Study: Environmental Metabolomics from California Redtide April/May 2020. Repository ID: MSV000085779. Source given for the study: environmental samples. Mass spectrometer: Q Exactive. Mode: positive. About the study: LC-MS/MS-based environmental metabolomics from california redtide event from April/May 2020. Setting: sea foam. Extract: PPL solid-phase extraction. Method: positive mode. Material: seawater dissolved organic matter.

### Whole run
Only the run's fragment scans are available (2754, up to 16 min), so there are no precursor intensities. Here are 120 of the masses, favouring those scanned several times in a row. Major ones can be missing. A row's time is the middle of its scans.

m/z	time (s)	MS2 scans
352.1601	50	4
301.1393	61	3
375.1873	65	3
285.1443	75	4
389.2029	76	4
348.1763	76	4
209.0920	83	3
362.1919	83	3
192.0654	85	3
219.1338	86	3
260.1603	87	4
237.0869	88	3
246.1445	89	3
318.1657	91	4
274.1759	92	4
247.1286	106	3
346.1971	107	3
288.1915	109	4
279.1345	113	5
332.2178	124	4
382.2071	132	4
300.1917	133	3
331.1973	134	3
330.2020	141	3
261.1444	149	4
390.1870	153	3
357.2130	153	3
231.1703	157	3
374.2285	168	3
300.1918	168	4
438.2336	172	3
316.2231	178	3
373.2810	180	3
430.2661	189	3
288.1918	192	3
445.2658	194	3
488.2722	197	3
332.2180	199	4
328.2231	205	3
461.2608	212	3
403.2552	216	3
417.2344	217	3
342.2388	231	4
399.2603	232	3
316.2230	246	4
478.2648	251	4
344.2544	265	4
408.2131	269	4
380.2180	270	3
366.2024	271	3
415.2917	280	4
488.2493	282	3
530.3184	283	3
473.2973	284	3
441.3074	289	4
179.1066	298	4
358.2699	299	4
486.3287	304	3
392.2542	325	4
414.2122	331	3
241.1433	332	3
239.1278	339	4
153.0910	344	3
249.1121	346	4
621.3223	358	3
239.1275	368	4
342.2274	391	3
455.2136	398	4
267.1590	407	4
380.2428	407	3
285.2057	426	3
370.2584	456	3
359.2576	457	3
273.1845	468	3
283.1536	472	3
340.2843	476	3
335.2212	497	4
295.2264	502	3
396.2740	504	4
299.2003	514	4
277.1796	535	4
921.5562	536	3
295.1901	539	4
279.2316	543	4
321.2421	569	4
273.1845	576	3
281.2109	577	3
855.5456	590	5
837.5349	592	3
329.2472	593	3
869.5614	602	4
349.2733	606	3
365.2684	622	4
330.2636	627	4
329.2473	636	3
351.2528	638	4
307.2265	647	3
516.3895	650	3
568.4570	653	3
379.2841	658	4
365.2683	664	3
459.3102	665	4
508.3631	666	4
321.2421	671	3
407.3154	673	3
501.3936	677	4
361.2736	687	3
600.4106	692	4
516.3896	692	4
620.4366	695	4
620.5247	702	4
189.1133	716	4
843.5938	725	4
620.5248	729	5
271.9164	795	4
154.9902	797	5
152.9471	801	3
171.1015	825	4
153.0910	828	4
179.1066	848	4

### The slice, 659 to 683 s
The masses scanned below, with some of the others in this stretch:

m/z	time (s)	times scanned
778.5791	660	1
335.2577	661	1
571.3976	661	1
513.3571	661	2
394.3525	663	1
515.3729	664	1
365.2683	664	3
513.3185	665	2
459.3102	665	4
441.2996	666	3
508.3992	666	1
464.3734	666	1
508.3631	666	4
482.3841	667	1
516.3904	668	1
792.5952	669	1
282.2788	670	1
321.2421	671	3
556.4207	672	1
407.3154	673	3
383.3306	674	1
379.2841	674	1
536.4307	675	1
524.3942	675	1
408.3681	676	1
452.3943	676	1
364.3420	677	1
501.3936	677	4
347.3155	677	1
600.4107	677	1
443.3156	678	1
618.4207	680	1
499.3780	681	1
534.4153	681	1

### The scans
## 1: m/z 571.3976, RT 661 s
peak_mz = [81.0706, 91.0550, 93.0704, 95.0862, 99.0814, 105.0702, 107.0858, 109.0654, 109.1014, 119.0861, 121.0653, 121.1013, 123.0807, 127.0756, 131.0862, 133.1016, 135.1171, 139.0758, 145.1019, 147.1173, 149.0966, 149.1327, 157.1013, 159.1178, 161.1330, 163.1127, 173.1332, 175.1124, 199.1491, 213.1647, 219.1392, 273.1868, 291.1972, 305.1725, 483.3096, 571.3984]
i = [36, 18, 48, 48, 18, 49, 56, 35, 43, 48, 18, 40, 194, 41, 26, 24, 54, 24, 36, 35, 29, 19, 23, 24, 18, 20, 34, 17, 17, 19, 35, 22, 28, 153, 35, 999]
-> By mass alone: 173.1332 C13H17+, 161.1330 C12H17+, 157.1013 C12H13+, 149.1327 C11H17+, 149.0966 C10H13O+, 147.1173 C11H15+, 139.0758 C8H11O2+, 135.1171 C10H15+, 127.0756 C7H11O2+, 121.0653 C8H9O+, 119.0861 C9H11+, 109.1014 C8H13+, 109.0654 C7H9O+, 107.0858 C8H11+, 105.0702 C8H9+, 93.0704 C7H9+.

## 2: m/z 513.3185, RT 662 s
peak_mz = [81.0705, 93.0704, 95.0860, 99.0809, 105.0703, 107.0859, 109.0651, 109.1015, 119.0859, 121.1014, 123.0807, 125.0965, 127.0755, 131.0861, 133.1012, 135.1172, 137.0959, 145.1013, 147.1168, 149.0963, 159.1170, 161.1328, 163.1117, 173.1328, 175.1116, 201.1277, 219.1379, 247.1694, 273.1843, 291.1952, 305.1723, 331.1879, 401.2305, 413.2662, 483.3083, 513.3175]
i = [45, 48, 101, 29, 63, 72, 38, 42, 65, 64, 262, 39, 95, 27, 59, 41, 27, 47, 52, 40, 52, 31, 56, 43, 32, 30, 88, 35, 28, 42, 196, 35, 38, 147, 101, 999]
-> Best ion formula, uncertain: C29H46NaO6+. (p = 0.76).
Fragment ions: 513.3175: C29H46NaO6+ (precursor); 483.3083: C28H44NaO5+ loss of CH2O; 413.2662: C24H38NaO4+; 401.2305: C22H34NaO5+; 331.1879: C18H28NaO4+; 305.1723: C16H26NaO4+; 291.1952: C18H27O3+; 273.1843: C18H25O2+; 247.1694: C16H23O2+; 219.1379: C14H19O2+; 201.1277: C14H17O+; 175.1116: C12H15O+; 173.1328: C13H17+; 163.1117: C11H15O+; 161.1328: C12H17+; 159.1170: C12H15+; 149.0963: C10H13O+; 147.1168: C11H15+; 137.0959: C9H13O+; 135.1172: C10H15+; 127.0755: C7H11O2+; 125.0965: C8H13O+; 119.0859: C9H11+; 109.1015: C8H13+; 109.0651: C7H9O+; 107.0859: C8H11+; 105.0703: C8H9+; 99.0809: C6H11O+; 95.0860: C7H11+; 93.0704: C7H9+; 81.0705: C6H9+

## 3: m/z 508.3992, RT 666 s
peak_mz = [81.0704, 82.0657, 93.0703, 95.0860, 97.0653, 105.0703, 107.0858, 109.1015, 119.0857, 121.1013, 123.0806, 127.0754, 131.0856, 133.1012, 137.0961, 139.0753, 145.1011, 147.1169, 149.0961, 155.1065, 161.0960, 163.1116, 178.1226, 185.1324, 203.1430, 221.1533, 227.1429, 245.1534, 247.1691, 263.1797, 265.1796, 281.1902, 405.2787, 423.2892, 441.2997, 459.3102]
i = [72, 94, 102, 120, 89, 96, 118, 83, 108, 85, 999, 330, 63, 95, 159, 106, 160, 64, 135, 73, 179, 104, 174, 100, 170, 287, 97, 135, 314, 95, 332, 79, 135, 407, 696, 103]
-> Best ion formula, uncertain: C30H54NO5+. (p = 0.76).
Fragment ions: 265.1796: C16H25O3+; 263.1797: C20H23+; 247.1691: C16H23O2+; 245.1534: C16H21O2+; 227.1429: C16H19O+; 221.1533: C14H21O2+; 203.1430: C14H19O+; 185.1324: C14H17+; 178.1226: C11H16NO+; 163.1116: C11H15O+; 161.0960: C11H13O+; 155.1065: C9H15O2+; 149.0961: C10H13O+; 147.1169: C11H15+; 139.0753: C8H11O2+; 137.0961: C9H13O+; 127.0754: C7H11O2+; 119.0857: C9H11+; 109.1015: C8H13+; 107.0858: C8H11+; 105.0703: C8H9+; 97.0653: C6H9O+; 95.0860: C7H11+; 93.0703: C7H9+; 81.0704: C6H9+

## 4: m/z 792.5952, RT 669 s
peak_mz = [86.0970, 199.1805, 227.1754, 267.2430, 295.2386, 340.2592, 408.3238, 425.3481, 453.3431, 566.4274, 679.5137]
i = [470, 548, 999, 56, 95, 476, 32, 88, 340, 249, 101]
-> Best ion formula, uncertain: C42H78N7O7+. (p = 0.61).
Fragment ions: 679.5137: C36H67N6O6+; 566.4274: C30H56N5O5+; 340.2592: C18H34N3O3+; 295.2386: C17H31N2O2+; 267.2430: C16H31N2O+; 227.1754: C12H23N2O2+; 199.1805: C11H23N2O+; 86.0970: C5H12N+
Structure candidates for C42H77N7O7 [M+H]+, most likely first: 0.14 CC(C)CC1NC(=O)C(CC(C)C)NC(=O)C(CC(C)C)NC(=O)C(CC(C)C)NC(=O)C(CC(C)C)NC(=O)C(CC(C)C)NC(=O)C(CC(C)C)NC1=O (in silico); 0.86 something else

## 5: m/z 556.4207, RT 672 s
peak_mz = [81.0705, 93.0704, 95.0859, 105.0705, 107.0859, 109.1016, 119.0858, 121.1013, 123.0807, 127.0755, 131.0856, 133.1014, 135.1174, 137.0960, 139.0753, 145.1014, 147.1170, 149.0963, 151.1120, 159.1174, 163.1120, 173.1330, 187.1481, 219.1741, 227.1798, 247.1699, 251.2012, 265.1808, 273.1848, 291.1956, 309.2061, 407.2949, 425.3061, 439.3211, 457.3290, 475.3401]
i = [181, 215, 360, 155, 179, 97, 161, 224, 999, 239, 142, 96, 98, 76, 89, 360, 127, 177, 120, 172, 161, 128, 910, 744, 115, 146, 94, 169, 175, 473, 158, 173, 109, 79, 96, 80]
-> C31H58NO7+; most likely C31H54O7 as [M+NH4]+. No structure assigned. (p = 0.78).
Fragment ions: 439.3211: C29H43O3+; 425.3061: C28H41O3+; 309.2061: C18H29O4+; 291.1956: C18H27O3+; 273.1848: C18H25O2+; 265.1808: C16H25O3+; 251.2012: C16H27O2+; 247.1699: C16H23O2+; 227.1798: C17H23+; 219.1741: C15H23O+; 187.1481: C14H19+; 173.1330: C13H17+; 163.1120: C11H15O+; 159.1174: C12H15+; 151.1120: C10H15O+; 149.0963: C10H13O+; 147.1170: C11H15+; 139.0753: C8H11O2+; 137.0960: C9H13O+; 135.1174: C10H15+; 127.0755: C7H11O2+; 119.0858: C9H11+; 109.1016: C8H13+; 107.0859: C8H11+; 105.0705: C8H9+; 95.0859: C7H11+; 93.0704: C7H9+; 81.0705: C6H9+

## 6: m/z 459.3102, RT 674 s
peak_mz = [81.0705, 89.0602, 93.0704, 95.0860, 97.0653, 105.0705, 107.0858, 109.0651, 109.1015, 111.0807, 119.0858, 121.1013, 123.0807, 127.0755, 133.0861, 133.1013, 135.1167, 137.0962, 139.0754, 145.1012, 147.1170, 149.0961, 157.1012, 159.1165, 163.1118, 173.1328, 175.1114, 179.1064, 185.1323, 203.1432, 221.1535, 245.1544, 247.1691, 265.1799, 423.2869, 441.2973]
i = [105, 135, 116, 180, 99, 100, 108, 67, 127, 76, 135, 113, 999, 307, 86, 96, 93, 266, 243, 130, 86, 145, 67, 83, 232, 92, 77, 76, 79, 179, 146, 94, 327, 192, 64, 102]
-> The ion is C28H43O5+. (p = 1.00).
Fragment ions: 265.1799: C16H25O3+; 247.1691: C16H23O2+; 245.1544: C16H21O2+; 221.1535: C14H21O2+; 203.1432: C14H19O+; 185.1323: C14H17+; 179.1064: C11H15O2+; 175.1114: C12H15O+; 173.1328: C13H17+; 163.1118: C11H15O+; 159.1165: C12H15+; 157.1012: C12H13+; 149.0961: C10H13O+; 147.1170: C11H15+; 139.0754: C8H11O2+; 137.0962: C9H13O+; 135.1167: C10H15+; 127.0755: C7H11O2+; 119.0858: C9H11+; 111.0807: C7H11O+; 109.1015: C8H13+; 109.0651: C7H9O+; 107.0858: C8H11+; 105.0705: C8H9+; 97.0653: C6H9O+; 95.0860: C7H11+; 93.0704: C7H9+; 81.0705: C6H9+

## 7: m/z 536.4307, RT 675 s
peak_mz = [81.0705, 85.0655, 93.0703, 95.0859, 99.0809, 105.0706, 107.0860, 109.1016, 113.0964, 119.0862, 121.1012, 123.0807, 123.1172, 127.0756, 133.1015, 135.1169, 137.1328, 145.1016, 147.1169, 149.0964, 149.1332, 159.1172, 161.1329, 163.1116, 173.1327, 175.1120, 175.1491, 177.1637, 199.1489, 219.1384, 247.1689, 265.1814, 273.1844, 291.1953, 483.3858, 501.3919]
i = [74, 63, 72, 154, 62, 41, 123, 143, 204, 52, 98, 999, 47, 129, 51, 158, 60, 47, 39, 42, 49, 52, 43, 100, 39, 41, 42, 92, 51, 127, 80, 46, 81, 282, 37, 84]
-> The ion is C32H58NO5+. (p = 0.96).
Fragment ions: 291.1953: C18H27O3+; 273.1844: C18H25O2+; 247.1689: C16H23O2+; 219.1384: C14H19O2+; 199.1489: C15H19+; 177.1637: C13H21+; 175.1491: C13H19+; 175.1120: C12H15O+; 163.1116: C11H15O+; 161.1329: C12H17+; 159.1172: C12H15+; 149.1332: C11H17+; 149.0964: C10H13O+; 137.1328: C10H17+; 135.1169: C10H15+; 127.0756: C7H11O2+; 123.1172: C9H15+; 119.0862: C9H11+; 113.0964: C7H13O+; 109.1016: C8H13+; 107.0860: C8H11+; 105.0706: C8H9+; 99.0809: C6H11O+; 95.0859: C7H11+; 93.0703: C7H9+; 85.0655: C5H9O+; 81.0705: C6H9+

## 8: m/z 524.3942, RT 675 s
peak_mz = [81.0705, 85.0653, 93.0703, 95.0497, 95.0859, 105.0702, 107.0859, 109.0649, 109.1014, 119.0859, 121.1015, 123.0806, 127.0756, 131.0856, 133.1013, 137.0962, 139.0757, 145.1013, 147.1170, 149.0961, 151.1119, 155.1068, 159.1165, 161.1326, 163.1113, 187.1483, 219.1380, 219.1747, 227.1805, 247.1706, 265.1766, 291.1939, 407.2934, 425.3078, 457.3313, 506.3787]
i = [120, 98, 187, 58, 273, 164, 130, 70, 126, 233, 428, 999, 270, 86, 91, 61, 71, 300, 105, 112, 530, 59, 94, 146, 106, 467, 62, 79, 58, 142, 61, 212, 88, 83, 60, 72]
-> C30H54NO6+; most likely C30H50O6 as [M+NH4]+. No structure assigned. (p = 0.85).
Fragment ions: 457.3313: C29H45O4+; 227.1805: C17H23+; 219.1747: C15H23O+; 219.1380: C14H19O2+; 187.1483: C14H19+; 163.1113: C11H15O+; 161.1326: C12H17+; 159.1165: C12H15+; 155.1068: C9H15O2+; 151.1119: C10H15O+; 149.0961: C10H13O+; 147.1170: C11H15+; 139.0757: C8H11O2+; 137.0962: C9H13O+; 127.0756: C7H11O2+; 119.0859: C9H11+; 109.1014: C8H13+; 109.0649: C7H9O+; 107.0859: C8H11+; 105.0702: C8H9+; 95.0859: C7H11+; 95.0497: C6H7O+; 93.0703: C7H9+; 85.0653: C5H9O+; 81.0705: C6H9+

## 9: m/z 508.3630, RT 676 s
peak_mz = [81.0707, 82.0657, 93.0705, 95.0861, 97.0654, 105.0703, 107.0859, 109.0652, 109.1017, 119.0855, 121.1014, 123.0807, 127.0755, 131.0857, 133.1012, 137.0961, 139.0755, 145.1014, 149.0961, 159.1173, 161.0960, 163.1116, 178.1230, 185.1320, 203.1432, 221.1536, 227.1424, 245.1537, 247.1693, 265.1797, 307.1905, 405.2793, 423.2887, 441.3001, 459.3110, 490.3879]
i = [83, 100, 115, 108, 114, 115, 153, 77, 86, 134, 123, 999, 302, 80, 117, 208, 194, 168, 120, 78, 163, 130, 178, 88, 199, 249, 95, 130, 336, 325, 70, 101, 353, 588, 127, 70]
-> The ion is C29H50NO6+. (p = 0.94).
Fragment ions: 459.3110: C28H43O5+; 441.3001: C28H41O4+; 423.2887: C28H39O3+; 405.2793: C28H37O2+; 307.1905: C18H27O4+; 265.1797: C16H25O3+; 247.1693: C16H23O2+; 245.1537: C16H21O2+; 227.1424: C16H19O+; 221.1536: C14H21O2+; 203.1432: C14H19O+; 185.1320: C14H17+; 178.1230: C11H16NO+; 163.1116: C11H15O+; 161.0960: C11H13O+; 159.1173: C12H15+; 149.0961: C10H13O+; 139.0755: C8H11O2+; 137.0961: C9H13O+; 127.0755: C7H11O2+; 119.0855: C9H11+; 109.1017: C8H13+; 109.0652: C7H9O+; 107.0859: C8H11+; 105.0703: C8H9+; 97.0654: C6H9O+; 95.0861: C7H11+; 93.0705: C7H9+; 81.0707: C6H9+

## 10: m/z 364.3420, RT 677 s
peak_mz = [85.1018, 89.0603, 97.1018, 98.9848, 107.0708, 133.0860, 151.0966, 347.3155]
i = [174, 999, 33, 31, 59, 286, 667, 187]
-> [M+NH4]+ of C20H42O4; a weak lead is 2-[2-(2-tetradecoxyethoxy)ethoxy]ethanol, CCCCCCCCCCCCCCOCCOCCOCCO or something close to it. (p = 0.61). Class: Organooxygen compounds.
Fragment ions: 347.3155: C20H43O4+ loss of NH3; 151.0966: C6H15O4+; 107.0708: C4H11O3+; 85.1018: C6H13+

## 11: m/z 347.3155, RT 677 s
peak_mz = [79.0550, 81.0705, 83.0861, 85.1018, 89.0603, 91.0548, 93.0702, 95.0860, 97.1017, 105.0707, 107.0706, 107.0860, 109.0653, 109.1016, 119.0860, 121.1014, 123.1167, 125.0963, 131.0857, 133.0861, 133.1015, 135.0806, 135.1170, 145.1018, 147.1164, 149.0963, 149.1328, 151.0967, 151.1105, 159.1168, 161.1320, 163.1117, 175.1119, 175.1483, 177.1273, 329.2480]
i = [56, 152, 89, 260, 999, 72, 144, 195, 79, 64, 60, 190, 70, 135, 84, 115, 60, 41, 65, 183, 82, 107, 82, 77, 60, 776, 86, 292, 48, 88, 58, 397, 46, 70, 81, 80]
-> Elutes with scan 10, and the two masses fit one molecule, C20H42O4, as [M+NH4]+ there and [M+H]+ here. The ion is then C20H43O4+.
Fragment ions: 175.1483: C13H19+; 161.1320: C12H17+; 151.0967: C6H15O4+; 149.1328: C11H17+; 147.1164: C11H15+; 135.1170: C10H15+; 125.0963: C8H13O+; 123.1167: C9H15+; 119.0860: C9H11+; 109.1016: C8H13+; 109.0653: C7H9O+; 107.0860: C8H11+; 107.0706: C4H11O3+; 105.0707: C8H9+; 97.1017: C7H13+; 95.0860: C7H11+; 93.0702: C7H9+; 91.0548: C7H7+; 85.1018: C6H13+; 83.0861: C6H11+; 81.0705: C6H9+; 79.0550: C6H7+
Structure candidates for C20H42O4 [M+H]+, most likely first: 0.24 2-[2-(2-tetradecoxyethoxy)ethoxy]ethanol, CCCCCCCCCCCCCCOCCOCCOCCO; 0.76 something else

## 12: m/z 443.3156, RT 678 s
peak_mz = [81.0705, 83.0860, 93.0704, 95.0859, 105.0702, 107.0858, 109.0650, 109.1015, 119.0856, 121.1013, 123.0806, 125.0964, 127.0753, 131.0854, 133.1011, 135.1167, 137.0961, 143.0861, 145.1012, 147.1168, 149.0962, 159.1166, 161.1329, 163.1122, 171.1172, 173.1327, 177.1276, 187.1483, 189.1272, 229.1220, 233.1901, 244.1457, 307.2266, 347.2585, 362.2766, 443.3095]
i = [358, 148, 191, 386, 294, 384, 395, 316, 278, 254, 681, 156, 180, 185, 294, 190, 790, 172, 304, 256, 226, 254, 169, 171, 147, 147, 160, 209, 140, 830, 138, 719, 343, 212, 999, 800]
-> By mass alone: 173.1327 C13H17+, 171.1172 C13H15+, 163.1122 C11H15O+, 161.1329 C12H17+, 159.1166 C12H15+, 149.0962 C10H13O+, 147.1168 C11H15+, 143.0861 C11H11+, 137.0961 C9H13O+, 135.1167 C10H15+, 127.0753 C7H11O2+, 125.0964 C8H13O+, 119.0856 C9H11+, 109.1015 C8H13+, 109.0650 C7H9O+, 107.0858 C8H11+, 105.0702 C8H9+, 95.0859 C7H11+, 93.0704 C7H9+, 83.0860 C6H11+, 81.0705 C6H9+.

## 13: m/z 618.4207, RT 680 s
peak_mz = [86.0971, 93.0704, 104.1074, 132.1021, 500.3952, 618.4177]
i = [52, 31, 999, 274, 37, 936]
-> By mass alone: 132.1021 C6H14NO2+, 104.1074 C5H14NO+. Often a marker: 104.1074 (choline); isomers are possible. Candidate ion formulas, none certain: C32H60NO10+, score 0.74.

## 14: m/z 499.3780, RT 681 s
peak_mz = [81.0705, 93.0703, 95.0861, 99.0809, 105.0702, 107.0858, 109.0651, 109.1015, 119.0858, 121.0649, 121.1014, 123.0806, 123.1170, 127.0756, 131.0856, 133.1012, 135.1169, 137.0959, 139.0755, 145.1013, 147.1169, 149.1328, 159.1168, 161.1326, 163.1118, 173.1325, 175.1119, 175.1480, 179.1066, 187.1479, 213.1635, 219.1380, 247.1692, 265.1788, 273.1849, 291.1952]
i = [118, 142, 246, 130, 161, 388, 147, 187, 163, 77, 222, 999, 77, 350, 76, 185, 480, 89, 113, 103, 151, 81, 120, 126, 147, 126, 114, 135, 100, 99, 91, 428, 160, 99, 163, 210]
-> The ion is C32H51O4+. (p = 1.00).
Fragment ions: 291.1952: C18H27O3+; 273.1849: C18H25O2+; 247.1692: C16H23O2+; 219.1380: C14H19O2+; 213.1635: C16H21+; 187.1479: C14H19+; 179.1066: C11H15O2+; 175.1480: C13H19+; 175.1119: C12H15O+; 173.1325: C13H17+; 163.1118: C11H15O+; 161.1326: C12H17+; 159.1168: C12H15+; 149.1328: C11H17+; 147.1169: C11H15+; 139.0755: C8H11O2+; 137.0959: C9H13O+; 135.1169: C10H15+; 127.0756: C7H11O2+; 123.1170: C9H15+; 121.0649: C8H9O+; 119.0858: C9H11+; 109.1015: C8H13+; 109.0651: C7H9O+; 107.0858: C8H11+; 105.0702: C8H9+; 99.0809: C6H11O+; 95.0861: C7H11+; 93.0703: C7H9+; 81.0705: C6H9+

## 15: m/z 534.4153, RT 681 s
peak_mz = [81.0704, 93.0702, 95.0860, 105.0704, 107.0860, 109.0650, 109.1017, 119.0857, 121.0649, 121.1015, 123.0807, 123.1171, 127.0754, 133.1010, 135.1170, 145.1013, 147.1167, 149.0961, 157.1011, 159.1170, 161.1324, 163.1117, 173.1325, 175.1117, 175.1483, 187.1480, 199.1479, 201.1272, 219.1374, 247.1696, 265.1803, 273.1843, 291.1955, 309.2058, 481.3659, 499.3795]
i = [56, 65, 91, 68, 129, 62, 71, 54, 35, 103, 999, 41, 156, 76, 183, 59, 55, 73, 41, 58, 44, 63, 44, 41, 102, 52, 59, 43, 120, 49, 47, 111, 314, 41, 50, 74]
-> The ion is C32H56NO5+. (p = 0.98).
Fragment ions: 499.3795: C32H51O4+ loss of H2O + NH3; 309.2058: C18H29O4+; 291.1955: C18H27O3+; 265.1803: C16H25O3+; 247.1696: C16H23O2+; 219.1374: C14H19O2+; 201.1272: C14H17O+; 199.1479: C15H19+; 187.1480: C14H19+; 175.1483: C13H19+; 175.1117: C12H15O+; 173.1325: C13H17+; 163.1117: C11H15O+; 161.1324: C12H17+; 159.1170: C12H15+; 157.1011: C12H13+; 149.0961: C10H13O+; 147.1167: C11H15+; 135.1170: C10H15+; 127.0754: C7H11O2+; 123.1171: C9H15+; 119.0857: C9H11+; 109.1017: C8H13+; 109.0650: C7H9O+; 107.0860: C8H11+; 105.0704: C8H9+; 95.0860: C7H11+; 93.0702: C7H9+; 81.0704: C6H9+

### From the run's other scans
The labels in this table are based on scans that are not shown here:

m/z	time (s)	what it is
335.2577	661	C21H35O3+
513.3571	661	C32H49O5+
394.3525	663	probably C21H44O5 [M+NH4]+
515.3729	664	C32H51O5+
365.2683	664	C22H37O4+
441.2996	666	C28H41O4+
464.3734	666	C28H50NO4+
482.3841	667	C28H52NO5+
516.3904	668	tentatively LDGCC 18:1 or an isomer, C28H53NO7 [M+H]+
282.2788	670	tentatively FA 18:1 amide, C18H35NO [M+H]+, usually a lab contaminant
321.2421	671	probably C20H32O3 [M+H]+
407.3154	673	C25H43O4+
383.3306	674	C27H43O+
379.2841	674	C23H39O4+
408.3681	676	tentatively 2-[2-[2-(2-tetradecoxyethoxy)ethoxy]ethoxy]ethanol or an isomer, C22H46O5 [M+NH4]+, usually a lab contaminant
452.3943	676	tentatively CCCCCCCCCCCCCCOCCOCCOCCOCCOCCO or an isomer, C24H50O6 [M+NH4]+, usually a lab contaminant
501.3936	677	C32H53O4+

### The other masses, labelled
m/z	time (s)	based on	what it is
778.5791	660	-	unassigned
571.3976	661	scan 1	unassigned
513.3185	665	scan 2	tentatively C29H46NaO6+
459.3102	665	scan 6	C28H43O5+
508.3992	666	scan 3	tentatively C30H54NO5+
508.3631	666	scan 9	C29H50NO6+
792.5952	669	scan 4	tentatively C42H78N7O7+
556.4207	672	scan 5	probably C31H54O7 [M+NH4]+
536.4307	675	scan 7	C32H58NO5+
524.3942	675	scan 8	probably C30H50O6 [M+NH4]+
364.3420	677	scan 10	tentatively 2-[2-(2-tetradecoxyethoxy)ethoxy]ethanol or an isomer, C20H42O4 [M+NH4]+, usually a lab contaminant
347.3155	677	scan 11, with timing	probably [M+H]+ of the molecule that gives 364.3420 (tentatively 2-[2-(2-tetradecoxyethoxy)ethoxy]ethanol or an isomer), usually a lab contaminant
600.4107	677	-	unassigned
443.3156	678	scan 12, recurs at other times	unassigned (perhaps background, or a peak's tail)
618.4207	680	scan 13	unassigned
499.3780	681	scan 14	C32H51O4+
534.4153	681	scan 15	C32H56NO5+

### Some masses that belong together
- At 677 s, 2 masses probably come from one molecule, tentatively 2-[2-(2-tetradecoxyethoxy)ethoxy]ethanol or an isomer (C20H42O4), usually a lab contaminant: 364.3420 [M+NH4]+ and 347.3155 [M+H]+.